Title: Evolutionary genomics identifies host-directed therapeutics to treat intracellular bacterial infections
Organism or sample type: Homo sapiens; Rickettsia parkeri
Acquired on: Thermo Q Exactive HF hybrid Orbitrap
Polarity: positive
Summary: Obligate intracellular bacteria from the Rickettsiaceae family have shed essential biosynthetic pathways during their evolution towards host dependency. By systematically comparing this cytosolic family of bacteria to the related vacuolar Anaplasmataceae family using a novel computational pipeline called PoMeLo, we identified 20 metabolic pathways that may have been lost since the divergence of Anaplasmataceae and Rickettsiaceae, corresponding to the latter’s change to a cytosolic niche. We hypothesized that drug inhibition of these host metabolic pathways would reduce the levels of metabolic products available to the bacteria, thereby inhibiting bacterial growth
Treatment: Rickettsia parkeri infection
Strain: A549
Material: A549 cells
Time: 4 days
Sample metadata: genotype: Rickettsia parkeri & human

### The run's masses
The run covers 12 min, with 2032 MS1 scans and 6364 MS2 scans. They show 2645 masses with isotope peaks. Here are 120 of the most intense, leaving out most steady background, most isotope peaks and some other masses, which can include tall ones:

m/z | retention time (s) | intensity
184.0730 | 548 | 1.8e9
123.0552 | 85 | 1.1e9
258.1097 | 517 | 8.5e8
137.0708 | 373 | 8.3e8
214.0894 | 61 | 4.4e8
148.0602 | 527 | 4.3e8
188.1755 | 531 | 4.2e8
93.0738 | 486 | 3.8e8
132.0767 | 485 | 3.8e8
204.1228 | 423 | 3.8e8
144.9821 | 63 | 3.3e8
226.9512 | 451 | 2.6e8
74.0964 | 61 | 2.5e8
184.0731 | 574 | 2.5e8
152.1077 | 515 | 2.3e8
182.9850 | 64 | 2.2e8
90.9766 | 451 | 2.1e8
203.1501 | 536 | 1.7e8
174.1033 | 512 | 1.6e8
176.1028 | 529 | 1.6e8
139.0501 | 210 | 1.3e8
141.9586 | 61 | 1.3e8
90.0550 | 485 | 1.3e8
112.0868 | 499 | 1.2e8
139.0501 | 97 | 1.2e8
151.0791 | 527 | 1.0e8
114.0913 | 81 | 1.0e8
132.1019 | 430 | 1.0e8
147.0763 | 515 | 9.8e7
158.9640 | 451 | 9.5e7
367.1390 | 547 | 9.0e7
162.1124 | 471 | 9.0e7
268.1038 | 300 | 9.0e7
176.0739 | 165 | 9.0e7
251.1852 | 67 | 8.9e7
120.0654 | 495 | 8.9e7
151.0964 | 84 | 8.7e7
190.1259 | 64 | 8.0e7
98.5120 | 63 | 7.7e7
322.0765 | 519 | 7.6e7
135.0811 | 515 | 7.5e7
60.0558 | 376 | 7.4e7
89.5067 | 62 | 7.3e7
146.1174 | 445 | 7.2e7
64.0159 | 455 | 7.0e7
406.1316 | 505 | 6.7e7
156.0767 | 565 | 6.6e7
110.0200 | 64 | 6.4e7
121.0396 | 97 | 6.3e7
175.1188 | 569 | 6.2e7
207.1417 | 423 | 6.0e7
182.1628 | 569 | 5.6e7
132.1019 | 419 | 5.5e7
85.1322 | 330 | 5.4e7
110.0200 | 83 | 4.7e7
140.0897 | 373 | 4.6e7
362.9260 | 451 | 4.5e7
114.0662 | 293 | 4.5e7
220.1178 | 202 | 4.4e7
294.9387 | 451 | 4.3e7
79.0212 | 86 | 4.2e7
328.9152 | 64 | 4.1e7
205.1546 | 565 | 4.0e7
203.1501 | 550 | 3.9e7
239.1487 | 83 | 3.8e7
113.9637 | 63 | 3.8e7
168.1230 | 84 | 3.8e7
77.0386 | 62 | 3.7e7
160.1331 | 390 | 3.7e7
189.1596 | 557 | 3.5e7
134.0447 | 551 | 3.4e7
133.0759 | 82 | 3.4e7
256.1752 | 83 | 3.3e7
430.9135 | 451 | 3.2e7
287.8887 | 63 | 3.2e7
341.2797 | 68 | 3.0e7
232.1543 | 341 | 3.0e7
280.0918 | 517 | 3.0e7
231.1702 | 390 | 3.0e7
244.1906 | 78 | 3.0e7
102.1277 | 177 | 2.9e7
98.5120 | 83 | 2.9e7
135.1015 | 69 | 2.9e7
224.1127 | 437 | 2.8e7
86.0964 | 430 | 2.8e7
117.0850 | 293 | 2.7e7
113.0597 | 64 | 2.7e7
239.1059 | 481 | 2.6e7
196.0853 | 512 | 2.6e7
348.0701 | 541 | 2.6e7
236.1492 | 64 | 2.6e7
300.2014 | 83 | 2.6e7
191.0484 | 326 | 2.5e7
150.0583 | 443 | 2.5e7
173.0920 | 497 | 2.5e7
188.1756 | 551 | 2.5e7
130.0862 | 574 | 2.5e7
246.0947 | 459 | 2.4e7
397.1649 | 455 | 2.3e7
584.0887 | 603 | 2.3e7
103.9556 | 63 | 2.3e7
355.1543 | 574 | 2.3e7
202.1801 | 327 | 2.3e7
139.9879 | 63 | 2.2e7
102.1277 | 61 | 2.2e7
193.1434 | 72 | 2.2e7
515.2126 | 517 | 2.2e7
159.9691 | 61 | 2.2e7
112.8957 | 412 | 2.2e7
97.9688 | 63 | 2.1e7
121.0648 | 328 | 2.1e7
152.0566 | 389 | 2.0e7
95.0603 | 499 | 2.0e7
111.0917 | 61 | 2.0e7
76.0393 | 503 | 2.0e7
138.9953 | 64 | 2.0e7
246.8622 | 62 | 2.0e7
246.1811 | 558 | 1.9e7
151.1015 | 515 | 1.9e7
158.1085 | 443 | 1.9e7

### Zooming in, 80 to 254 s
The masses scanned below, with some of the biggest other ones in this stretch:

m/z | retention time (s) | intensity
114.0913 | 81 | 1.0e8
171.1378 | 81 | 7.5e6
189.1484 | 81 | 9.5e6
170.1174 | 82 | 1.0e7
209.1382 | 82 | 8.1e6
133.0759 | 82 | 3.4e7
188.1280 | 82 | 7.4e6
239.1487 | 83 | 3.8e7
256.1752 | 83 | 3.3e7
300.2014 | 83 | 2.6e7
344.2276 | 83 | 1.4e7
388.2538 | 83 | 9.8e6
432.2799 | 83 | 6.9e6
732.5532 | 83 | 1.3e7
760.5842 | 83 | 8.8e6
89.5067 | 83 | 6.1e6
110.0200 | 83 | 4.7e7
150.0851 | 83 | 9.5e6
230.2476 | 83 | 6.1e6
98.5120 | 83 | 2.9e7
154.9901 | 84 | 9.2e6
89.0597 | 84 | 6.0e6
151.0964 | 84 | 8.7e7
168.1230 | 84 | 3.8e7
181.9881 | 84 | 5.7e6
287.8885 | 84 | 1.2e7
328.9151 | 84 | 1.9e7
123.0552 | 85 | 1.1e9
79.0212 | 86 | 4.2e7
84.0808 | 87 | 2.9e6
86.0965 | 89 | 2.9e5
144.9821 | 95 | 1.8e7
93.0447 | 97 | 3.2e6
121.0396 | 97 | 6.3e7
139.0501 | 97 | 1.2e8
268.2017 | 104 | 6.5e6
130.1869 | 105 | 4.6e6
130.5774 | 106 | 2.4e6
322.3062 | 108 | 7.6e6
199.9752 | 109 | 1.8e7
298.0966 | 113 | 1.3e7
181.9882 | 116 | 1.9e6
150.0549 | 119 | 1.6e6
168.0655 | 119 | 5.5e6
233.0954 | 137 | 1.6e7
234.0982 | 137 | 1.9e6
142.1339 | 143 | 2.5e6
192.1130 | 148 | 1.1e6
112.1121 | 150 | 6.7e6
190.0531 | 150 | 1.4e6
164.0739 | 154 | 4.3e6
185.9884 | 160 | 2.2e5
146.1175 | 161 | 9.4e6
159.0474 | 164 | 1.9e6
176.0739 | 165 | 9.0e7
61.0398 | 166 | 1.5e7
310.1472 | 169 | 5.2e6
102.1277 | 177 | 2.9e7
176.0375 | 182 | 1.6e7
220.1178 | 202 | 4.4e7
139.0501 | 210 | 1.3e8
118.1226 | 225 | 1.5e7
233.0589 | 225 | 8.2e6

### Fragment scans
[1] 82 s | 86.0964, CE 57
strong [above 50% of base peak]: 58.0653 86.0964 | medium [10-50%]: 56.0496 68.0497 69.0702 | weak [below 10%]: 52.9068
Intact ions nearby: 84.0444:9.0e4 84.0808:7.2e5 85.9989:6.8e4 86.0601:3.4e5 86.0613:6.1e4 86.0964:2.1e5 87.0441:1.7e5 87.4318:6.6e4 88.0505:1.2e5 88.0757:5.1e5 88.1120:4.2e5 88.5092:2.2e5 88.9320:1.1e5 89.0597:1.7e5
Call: C5H12N+; most likely C5H11N as [M+H]+. No structure assigned.
Fragment ions: 86.0964 C5H12N+ precursor; 69.0702 C5H9+ (loss of NH3); 58.0653 C3H8N+ (loss of C2H4); 56.0496 C3H6N+ (loss of C2H6)
Possible structures for C5H11N [M+H]+ (probability): 2-ethyl-2-methylaziridine, CCC1(C)CN1 0.06; 2-ethyl-1-methylaziridine, CCC1CN1C 0.05; none of these 0.89

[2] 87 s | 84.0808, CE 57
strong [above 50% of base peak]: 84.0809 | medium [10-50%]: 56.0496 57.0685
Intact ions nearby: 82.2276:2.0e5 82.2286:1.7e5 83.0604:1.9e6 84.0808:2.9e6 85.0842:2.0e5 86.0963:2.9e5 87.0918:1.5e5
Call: Composition C5H10N+; not identified further. May be an in-source fragment.
Fragment ions: 84.0809 C5H10N+ precursor; 56.0496 C3H6N+ (loss of C2H4)

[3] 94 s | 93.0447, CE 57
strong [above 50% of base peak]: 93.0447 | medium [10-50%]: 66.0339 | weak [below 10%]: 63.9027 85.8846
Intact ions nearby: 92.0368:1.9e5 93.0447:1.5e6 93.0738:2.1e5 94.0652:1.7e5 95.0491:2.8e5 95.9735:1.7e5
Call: C5H5N2+; most likely C5H4N2 as [M+H]+. No structure assigned.
Fragment ions: 93.0447 C5H5N2+ precursor; 66.0339 C4H4N+ (loss of HCN)

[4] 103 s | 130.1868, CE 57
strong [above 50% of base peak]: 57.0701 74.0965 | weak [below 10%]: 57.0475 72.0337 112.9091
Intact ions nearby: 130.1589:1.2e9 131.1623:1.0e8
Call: No annotation. The spectrum may be mixed.

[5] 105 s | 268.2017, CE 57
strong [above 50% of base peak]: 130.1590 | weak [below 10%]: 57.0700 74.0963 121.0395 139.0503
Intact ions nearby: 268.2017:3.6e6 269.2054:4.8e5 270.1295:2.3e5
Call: C14H26N3O2+; most likely C14H25N3O2 as [M+H]+. No structure assigned.
Fragment ions: 139.0503 C6H7N2O2+; 130.1590 C8H20N+; 74.0963 C4H12N+; 57.0700 C4H9+

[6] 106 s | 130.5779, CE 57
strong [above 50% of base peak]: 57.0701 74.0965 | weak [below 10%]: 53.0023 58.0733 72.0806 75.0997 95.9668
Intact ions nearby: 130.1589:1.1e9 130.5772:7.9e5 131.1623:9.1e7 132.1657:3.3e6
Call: Unassigned. The spectrum may be mixed.

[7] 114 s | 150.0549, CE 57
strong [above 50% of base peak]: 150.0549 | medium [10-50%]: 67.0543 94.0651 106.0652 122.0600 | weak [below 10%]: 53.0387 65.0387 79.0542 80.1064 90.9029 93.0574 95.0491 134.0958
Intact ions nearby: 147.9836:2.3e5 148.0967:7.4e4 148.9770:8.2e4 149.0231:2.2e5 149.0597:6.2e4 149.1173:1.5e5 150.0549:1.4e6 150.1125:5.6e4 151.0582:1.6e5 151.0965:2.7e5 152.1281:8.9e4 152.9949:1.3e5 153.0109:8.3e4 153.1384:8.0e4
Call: Composition C8H8NO2+; not identified further.
Fragment ions: 150.0549 C8H8NO2+ precursor; 122.0600 C7H8NO+ (loss of CO); 106.0652 C7H8N+ (loss of CO2); 95.0491 C6H7O+ (loss of C2HNO); 94.0651 C6H8N+ (loss of C2O2); 79.0542 C6H7+ (loss of C2HNO2); 67.0543 C5H7+ (loss of C3HNO2); 65.0387 C5H5+ (loss of C3H3NO2); 53.0387 C4H5+ (loss of C4H3NO2)

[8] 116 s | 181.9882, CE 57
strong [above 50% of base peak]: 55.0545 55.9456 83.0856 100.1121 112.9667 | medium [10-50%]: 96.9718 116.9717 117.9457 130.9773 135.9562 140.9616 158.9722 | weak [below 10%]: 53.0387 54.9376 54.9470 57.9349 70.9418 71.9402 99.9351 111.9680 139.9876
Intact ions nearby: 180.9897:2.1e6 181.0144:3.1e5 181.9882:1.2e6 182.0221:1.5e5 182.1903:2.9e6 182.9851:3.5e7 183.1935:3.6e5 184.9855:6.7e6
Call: Reads as inorganic or metal-containing ion. The spectrum may be mixed.

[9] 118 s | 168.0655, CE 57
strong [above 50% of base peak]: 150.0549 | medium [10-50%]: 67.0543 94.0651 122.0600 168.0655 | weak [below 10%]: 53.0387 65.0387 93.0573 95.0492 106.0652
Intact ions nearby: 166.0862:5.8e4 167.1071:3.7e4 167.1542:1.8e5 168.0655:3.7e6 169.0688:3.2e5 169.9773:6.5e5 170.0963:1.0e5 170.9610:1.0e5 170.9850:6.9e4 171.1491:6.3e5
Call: C8H10NO3+; most likely C8H9NO3 as [M+H]+. No structure assigned. Likely class: Pyridines and derivatives.
Fragment ions: 168.0655 C8H10NO3+ precursor; 150.0549 C8H8NO2+ (loss of H2O); 122.0600 C7H8NO+ (loss of CH2O2); 94.0651 C6H8N+ (loss of C2H2O3); 67.0543 C5H7+; 65.0387 C5H5+
Possible structures for C8H9NO3 [M+H]+ (probability): Pyridoxal, Cc1ncc(CO)c(C=O)c1O 0.15; none of these 0.85

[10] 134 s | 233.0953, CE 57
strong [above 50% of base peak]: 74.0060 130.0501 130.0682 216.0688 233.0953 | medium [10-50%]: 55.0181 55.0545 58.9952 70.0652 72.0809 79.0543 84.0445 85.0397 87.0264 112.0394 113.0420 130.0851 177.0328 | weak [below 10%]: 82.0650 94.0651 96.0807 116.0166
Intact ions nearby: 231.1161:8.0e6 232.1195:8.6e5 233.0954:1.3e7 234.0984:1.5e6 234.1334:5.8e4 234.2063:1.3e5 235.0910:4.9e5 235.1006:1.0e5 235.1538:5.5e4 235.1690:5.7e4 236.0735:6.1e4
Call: C9H17N2O3S+; most likely C9H16N2O3S as [M+H]+. No structure assigned. Likely class: Carboxylic acids and derivatives.
Fragment ions: 233.0953 C9H17N2O3S+ precursor; 216.0688 C9H14NO3S+ (loss of NH3); 177.0328 C5H9N2O3S+ (loss of C4H8); 130.0682 C6H12NS+; 130.0501 C5H8NO3+; 116.0166 C4H6NOS+; 113.0420 C6H9S+; 112.0394 C5H6NO2+; 96.0807 C6H10N+; 94.0651 C6H8N+; 87.0264 C4H7S+; 85.0397 C3H5N2O+; 84.0445 C4H6NO+; 82.0650 C5H8N+; 79.0543 C6H7+; 74.0060 C2H4NS+; 72.0809 C4H10N+; 70.0652 C4H8N+; 58.9952 C2H3S+; 55.0545 C4H7+; 55.0181 C3H3O+

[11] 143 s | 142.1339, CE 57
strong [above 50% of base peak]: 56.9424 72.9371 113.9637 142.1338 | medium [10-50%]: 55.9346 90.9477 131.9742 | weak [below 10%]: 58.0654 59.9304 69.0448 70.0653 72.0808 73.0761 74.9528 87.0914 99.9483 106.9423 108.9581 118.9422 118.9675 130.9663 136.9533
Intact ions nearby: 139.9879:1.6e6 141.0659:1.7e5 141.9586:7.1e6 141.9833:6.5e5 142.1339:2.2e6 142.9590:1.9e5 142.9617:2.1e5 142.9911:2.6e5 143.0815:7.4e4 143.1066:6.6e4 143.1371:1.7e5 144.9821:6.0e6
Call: Reads as inorganic or metal-containing ion. The spectrum may be mixed.

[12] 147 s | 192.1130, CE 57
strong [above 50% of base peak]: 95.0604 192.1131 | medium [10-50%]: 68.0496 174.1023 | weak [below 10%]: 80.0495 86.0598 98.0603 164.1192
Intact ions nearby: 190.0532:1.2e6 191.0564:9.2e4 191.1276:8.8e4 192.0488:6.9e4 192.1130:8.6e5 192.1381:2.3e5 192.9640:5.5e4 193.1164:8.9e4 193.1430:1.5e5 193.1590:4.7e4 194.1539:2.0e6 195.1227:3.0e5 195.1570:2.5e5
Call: C10H14N3O+; most likely C10H13N3O as [M+H]+. No structure assigned.
Fragment ions: 192.1131 C10H14N3O+ precursor; 174.1023 C10H12N3+ (loss of H2O); 98.0603 C5H8NO+ (loss of C5H6N2); 95.0604 C5H7N2+ (loss of C5H7NO); 68.0496 C4H6N+

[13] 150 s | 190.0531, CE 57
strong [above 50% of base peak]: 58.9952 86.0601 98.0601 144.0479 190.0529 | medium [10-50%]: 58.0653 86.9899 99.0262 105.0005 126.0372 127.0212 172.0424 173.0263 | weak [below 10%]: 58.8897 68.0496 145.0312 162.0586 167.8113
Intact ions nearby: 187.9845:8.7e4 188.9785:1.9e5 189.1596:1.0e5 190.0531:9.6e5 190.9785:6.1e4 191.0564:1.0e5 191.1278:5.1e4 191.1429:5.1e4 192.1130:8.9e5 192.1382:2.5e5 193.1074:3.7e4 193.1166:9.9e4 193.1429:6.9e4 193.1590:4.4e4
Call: Composition C7H12NO3S+; not identified further. Likely class: Carboxylic acids and derivatives.
Fragment ions: 190.0529 C7H12NO3S+ precursor; 173.0263 C7H9O3S+ (loss of NH3); 172.0424 C7H10NO2S+ (loss of H2O); 162.0586 C6H12NO2S+ (loss of CO); 145.0312 C6H9O2S+ (loss of CH3NO); 144.0479 C6H10NOS+ (loss of CH2O2); 127.0212 C6H7OS+ (loss of CH5NO2); 126.0372 C6H8NS+ (loss of CH2O2 + H2O); 105.0005 C3H5O2S+ (loss of C4H7NO); 99.0262 C5H7S+ (loss of C2H5NO3); 98.0601 C5H8NO+ (loss of C2H4O2S); 86.9899 C3H3OS+; 86.0601 C4H8NO+; 68.0496 C4H6N+; 58.9952 C2H3S+; 58.0653 C3H8N+

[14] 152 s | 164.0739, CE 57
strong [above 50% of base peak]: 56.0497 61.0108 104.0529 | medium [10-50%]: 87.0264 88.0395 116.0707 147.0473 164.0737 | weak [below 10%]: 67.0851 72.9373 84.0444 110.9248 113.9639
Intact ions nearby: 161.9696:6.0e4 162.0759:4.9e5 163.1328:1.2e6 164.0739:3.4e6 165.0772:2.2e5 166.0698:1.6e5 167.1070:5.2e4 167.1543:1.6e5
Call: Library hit: Methionine methyl ester; C6H13NO2S; [M+H]+; COC(=O)C(N)CCSC. Belongs to Organic acids and derivatives / Carboxylic acids and derivatives.
Fragment ions: 164.0737 C6H14NO2S+ precursor; 147.0473 C6H11O2S+ (loss of NH3); 116.0707 C5H10NO2+ (loss of CH4S); 104.0529 C4H10NS+ (loss of C2H4O2); 88.0395 C3H6NO2+ (loss of C3H8S); 87.0264 C4H7S+ (loss of C2H7NO2); 84.0444 C4H6NO+; 61.0108 C2H5S+; 56.0497 C3H6N+

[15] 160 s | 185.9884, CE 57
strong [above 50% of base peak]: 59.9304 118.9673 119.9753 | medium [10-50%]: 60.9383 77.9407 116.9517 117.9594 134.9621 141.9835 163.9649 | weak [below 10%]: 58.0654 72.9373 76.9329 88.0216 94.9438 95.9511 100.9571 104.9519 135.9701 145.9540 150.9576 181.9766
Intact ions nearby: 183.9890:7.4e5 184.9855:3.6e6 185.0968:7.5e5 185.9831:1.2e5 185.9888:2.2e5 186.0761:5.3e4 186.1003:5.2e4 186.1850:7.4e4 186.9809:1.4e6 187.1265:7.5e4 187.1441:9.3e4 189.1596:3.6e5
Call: Reads as inorganic or metal-containing ion. The spectrum may be mixed.

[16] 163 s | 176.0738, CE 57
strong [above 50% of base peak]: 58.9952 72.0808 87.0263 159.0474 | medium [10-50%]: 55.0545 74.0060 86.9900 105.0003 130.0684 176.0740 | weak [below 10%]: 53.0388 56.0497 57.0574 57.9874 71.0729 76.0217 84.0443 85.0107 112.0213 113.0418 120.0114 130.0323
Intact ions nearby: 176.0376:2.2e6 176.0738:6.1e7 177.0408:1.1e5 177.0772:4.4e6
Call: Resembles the [M+H]+ spectrum of S-allyl-L-cysteine (C=CCSCC(N)C(=O)O, m/z 162.0583); the precursor differs by +CH2. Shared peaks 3, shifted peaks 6. Likely C7H13NO2S, observed as [M+H]+. The scaffold is a hypothesis.
Fragment ions: 176.0740 C7H14NO2S+ precursor; 159.0474 C7H11O2S+ (loss of NH3); 130.0684 C6H12NS+ (loss of CH2O2); 120.0114 C3H6NO2S+ (loss of C4H8); 113.0418 C6H9S+ (loss of CH5NO2); 87.0263 C4H7S+ (loss of C3H7NO2); 86.9900 C3H3OS+ (loss of C4H11NO); 74.0060 C2H4NS+; 58.9952 C2H3S+; 56.0497 C3H6N+; 55.0545 C4H7+

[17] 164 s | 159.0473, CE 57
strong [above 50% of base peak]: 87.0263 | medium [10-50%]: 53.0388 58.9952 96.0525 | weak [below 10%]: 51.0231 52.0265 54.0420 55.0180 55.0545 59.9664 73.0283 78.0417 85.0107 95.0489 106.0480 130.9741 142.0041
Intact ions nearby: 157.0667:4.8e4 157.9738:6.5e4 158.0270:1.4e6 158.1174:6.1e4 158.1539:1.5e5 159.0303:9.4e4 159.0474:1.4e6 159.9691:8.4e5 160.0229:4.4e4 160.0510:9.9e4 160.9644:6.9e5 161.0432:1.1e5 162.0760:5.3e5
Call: Comes out with scan 16, and the two masses fit one molecule, C7H13NO2S, as [M+H]+ there and [M+H-NH3]+ here. That would make the ion C7H11O2S+.
Fragment ions: 87.0263 C4H7S+ (loss of C3H4O2); 85.0107 C4H5S+ (loss of C3H6O2); 58.9952 C2H3S+; 55.0545 C4H7+; 53.0388 C4H5+

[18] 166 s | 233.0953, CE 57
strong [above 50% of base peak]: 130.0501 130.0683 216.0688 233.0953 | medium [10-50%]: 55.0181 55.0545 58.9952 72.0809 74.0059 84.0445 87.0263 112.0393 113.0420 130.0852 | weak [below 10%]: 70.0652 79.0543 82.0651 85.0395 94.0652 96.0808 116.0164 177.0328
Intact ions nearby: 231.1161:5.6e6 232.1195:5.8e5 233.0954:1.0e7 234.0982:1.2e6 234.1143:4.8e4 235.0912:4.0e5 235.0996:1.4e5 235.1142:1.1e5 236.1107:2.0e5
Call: C9H17N2O3S+; most likely C9H16N2O3S as [M+H]+. No structure assigned. Likely class: Carboxylic acids and derivatives.
Fragment ions: 233.0953 C9H17N2O3S+ precursor; 216.0688 C9H14NO3S+ (loss of NH3); 177.0328 C5H9N2O3S+ (loss of C4H8); 130.0683 C6H12NS+; 130.0501 C5H8NO3+; 116.0164 C4H6NOS+; 113.0420 C6H9S+; 112.0393 C5H6NO2+; 96.0808 C6H10N+; 94.0652 C6H8N+; 87.0263 C4H7S+; 85.0395 C3H5N2O+; 84.0445 C4H6NO+; 82.0651 C5H8N+; 79.0543 C6H7+; 74.0059 C2H4NS+; 72.0809 C4H10N+; 70.0652 C4H8N+; 58.9952 C2H3S+; 55.0545 C4H7+; 55.0181 C3H3O+

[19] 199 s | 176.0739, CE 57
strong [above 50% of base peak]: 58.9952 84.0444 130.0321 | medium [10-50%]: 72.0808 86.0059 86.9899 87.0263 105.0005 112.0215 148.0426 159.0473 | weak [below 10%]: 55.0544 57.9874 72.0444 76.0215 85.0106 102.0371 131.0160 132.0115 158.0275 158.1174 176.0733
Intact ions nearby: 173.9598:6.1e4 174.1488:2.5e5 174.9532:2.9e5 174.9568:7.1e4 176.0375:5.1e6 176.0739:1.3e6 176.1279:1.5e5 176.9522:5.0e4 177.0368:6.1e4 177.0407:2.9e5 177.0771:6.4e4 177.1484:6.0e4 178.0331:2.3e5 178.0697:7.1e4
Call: C7H14NO2S+; most likely C7H13NO2S as [M+H]+. No structure assigned. The spectrum may be mixed.
Fragment ions: 176.0733 C7H14NO2S+ precursor; 159.0473 C7H11O2S+ (loss of NH3); 148.0426 C5H10NO2S+ (loss of C2H4); 132.0115 C4H6NO2S+ (loss of C3H8); 131.0160 C5H7O2S+ (loss of C2H7N); 130.0321 C5H8NOS+ (loss of C2H6O); 112.0215 C5H6NS+; 105.0005 C3H5O2S+ (loss of C4H9N); 102.0371 C4H8NS+ (loss of C3H6O2); 87.0263 C4H7S+ (loss of C3H7NO2); 86.9899 C3H3OS+ (loss of C4H11NO); 86.0059 C3H4NS+ (loss of C4H10O2); 85.0106 C4H5S+ (loss of C3H9NO2); 84.0444 C4H6NO+ (loss of C3H8OS); 76.0215 C2H6NS+; 72.0808 C4H10N+; 72.0444 C3H6NO+; 58.9952 C2H3S+; 55.0544 C4H7+
Possible structures for C7H13NO2S [M+H]+ (probability): 2-propyl-1,3-thiazolidine-4-carboxylic acid, CCCC1NC(C(=O)O)CS1 0.18; 2-propan-2-yl-1,3-thiazolidine-4-carboxylic acid, CC(C)C1NC(C(=O)O)CS1 0.07; none of these 0.75

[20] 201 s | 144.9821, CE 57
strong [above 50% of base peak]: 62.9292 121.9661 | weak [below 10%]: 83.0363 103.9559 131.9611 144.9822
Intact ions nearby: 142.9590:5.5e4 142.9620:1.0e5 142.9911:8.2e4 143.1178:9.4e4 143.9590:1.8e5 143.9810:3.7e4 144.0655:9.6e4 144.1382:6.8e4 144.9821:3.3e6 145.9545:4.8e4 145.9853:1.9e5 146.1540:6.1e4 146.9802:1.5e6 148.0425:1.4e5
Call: Reads as inorganic or metal-containing ion.

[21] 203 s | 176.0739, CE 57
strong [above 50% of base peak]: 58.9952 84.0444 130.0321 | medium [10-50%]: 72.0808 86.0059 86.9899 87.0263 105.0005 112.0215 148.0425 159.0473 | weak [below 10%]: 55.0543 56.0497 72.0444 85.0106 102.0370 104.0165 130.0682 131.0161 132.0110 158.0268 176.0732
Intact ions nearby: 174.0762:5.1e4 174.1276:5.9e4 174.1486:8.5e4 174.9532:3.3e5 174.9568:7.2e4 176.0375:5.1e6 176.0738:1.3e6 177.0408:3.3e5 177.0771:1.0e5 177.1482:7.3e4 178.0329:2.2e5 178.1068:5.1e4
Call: C7H14NO2S+; most likely C7H13NO2S as [M+H]+. No structure assigned. The spectrum may be mixed.
Fragment ions: 176.0732 C7H14NO2S+ precursor; 159.0473 C7H11O2S+ (loss of NH3); 148.0425 C5H10NO2S+ (loss of C2H4); 132.0110 C4H6NO2S+ (loss of C3H8); 131.0161 C5H7O2S+ (loss of C2H7N); 130.0682 C6H12NS+ (loss of CH2O2); 130.0321 C5H8NOS+ (loss of C2H6O); 112.0215 C5H6NS+; 105.0005 C3H5O2S+ (loss of C4H9N); 104.0165 C3H6NOS+ (loss of C4H8O); 102.0370 C4H8NS+ (loss of C3H6O2); 87.0263 C4H7S+ (loss of C3H7NO2); 86.9899 C3H3OS+ (loss of C4H11NO); 86.0059 C3H4NS+ (loss of C4H10O2); 85.0106 C4H5S+ (loss of C3H9NO2); 84.0444 C4H6NO+ (loss of C3H8OS); 72.0808 C4H10N+; 72.0444 C3H6NO+; 58.9952 C2H3S+; 56.0497 C3H6N+; 55.0543 C4H7+
Possible structures for C7H13NO2S [M+H]+ (probability): 2-propyl-1,3-thiazolidine-4-carboxylic acid, CCCC1NC(C(=O)O)CS1 0.18; 2-propan-2-yl-1,3-thiazolidine-4-carboxylic acid, CC(C)C1NC(C(=O)O)CS1 0.07; none of these 0.75

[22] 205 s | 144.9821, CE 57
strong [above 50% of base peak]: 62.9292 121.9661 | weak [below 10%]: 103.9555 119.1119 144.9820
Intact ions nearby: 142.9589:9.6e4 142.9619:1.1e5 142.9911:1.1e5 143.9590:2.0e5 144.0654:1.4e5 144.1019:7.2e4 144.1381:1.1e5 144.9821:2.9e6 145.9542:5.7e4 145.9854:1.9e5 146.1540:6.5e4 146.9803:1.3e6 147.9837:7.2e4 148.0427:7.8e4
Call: Reads as inorganic or metal-containing ion.

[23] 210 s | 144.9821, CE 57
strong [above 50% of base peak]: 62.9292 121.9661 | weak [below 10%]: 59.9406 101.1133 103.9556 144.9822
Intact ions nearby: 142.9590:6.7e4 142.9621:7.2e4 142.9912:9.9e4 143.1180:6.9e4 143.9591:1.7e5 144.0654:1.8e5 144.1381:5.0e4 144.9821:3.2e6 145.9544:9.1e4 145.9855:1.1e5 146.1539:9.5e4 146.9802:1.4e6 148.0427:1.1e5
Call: Reads as inorganic or metal-containing ion.

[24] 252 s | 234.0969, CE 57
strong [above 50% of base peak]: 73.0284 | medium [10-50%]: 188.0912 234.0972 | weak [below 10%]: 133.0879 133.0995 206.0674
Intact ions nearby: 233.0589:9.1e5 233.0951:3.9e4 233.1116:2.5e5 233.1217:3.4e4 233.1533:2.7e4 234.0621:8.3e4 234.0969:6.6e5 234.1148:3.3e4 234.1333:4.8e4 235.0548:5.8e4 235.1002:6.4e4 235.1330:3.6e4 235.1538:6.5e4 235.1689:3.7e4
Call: Composition C9H16NO6+; not identified further. Likely class: Carboxylic acids and derivatives.
Fragment ions: 234.0972 C9H16NO6+ precursor; 188.0912 C8H14NO4+ (loss of CH2O2); 73.0284 C3H5O2+
Possible structures for C9H15NO6 [M+H]+ (probability): 2-[bis(2-formyloxyethyl)amino]ethyl formate, O=COCCN(CCOC=O)CCOC=O 0.08; 3-[bis(2-carboxyethyl)amino]propanoic acid, O=C(O)CCN(CCC(=O)O)CCC(=O)O 0.04; none of these 0.88

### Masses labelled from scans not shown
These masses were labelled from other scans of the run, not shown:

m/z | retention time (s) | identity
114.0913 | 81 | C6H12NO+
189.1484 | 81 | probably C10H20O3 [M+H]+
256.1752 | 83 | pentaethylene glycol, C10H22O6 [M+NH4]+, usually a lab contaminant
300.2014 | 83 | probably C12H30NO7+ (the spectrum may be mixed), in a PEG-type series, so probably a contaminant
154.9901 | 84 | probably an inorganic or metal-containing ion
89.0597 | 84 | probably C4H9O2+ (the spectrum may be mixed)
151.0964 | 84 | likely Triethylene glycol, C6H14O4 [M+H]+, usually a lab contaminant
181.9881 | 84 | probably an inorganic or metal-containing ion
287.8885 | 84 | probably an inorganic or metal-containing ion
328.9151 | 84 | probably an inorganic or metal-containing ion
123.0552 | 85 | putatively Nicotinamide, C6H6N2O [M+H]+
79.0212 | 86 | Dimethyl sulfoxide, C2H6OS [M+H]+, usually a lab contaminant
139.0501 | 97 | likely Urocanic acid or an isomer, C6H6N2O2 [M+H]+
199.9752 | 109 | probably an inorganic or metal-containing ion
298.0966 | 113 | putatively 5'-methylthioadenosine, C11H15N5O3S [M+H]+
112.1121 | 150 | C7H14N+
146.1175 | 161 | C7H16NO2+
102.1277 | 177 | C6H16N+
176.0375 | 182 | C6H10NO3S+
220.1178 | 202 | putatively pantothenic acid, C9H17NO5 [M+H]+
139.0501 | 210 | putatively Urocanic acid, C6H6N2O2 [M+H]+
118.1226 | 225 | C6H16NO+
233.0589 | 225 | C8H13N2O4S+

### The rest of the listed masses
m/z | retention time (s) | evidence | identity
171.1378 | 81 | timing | probably [M+H-H2O]+ of the molecule that gives 189.1484 (C10H20O3)
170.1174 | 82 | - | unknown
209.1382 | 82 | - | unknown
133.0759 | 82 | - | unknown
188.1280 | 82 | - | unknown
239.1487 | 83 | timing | probably [M+H]+ of the molecule that gives 256.1752 (pentaethylene glycol), usually a lab contaminant
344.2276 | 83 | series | likely an ethoxylated polymer, one of a series 44.026 Da apart in neutral mass
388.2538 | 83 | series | likely an ethoxylated polymer, one of a series 44.026 Da apart in neutral mass
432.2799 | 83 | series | likely an ethoxylated polymer, one of a series 44.026 Da apart in neutral mass
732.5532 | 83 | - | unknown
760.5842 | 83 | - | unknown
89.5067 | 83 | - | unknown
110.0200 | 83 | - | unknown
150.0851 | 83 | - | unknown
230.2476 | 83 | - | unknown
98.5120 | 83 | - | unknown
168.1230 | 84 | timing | probably [M+NH4]+ of the molecule that gives 151.0964 (likely Triethylene glycol), usually a lab contaminant
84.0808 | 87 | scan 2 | probably C5H10N+
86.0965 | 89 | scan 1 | probably C5H11N [M+H]+
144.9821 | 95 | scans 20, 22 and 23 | probably an inorganic or metal-containing ion
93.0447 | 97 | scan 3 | probably C5H4N2 [M+H]+
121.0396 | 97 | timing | probably [M+H-H2O]+ of the molecule that gives 139.0501 (likely Urocanic acid or an isomer)
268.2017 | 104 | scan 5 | probably C14H25N3O2 [M+H]+
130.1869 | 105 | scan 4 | unknown
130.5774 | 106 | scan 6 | unknown
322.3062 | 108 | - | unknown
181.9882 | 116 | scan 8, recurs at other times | probably an inorganic or metal-containing ion (perhaps background, or a peak's tail)
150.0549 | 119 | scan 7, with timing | probably [M+H-H2O]+ of the molecule that gives 168.0655 (C8H9NO3)
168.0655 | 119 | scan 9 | probably C8H9NO3 [M+H]+
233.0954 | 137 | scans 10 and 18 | probably C9H16N2O3S [M+H]+
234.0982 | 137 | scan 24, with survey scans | probably an isotope peak of 233.0954, and not the ion that its scan alone suggests
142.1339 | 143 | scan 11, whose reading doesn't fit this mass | unknown
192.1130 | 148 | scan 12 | probably C10H13N3O [M+H]+
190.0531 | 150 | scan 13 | C7H12NO3S+
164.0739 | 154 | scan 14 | putatively Methionine methyl ester, C6H13NO2S [M+H]+
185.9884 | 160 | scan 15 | probably an inorganic or metal-containing ion
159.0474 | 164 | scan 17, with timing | probably [M+H-NH3]+ of the molecule that gives 176.0739 (C7H13NO2S)
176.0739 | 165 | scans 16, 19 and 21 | probably C7H13NO2S [M+H]+
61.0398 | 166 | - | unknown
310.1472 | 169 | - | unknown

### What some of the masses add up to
- At 81 s, 2 masses probably come from one molecule, C10H20O3: 189.1484 [M+H]+ and 171.1378 [M+H-H2O]+.
- At 83 s, 2 masses probably come from one molecule, pentaethylene glycol (C10H22O6), usually a lab contaminant: 256.1752 [M+NH4]+ and 239.1487 [M+H]+.
- At 84 s, 2 masses probably come from one molecule, likely Triethylene glycol (C6H14O4), usually a lab contaminant: 151.0964 [M+H]+ and 168.1230 [M+NH4]+.
- At 97 s, 2 masses probably come from one molecule, likely Urocanic acid or an isomer (C6H6N2O2): 139.0501 [M+H]+ and 121.0396 [M+H-H2O]+.
- At 119 s, 2 masses probably come from one molecule, C8H9NO3: 168.0655 [M+H]+ and 150.0549 [M+H-H2O]+.
- At 165 s, 2 masses probably come from one molecule, C7H13NO2S: 176.0739 [M+H]+ and 159.0474 [M+H-NH3]+.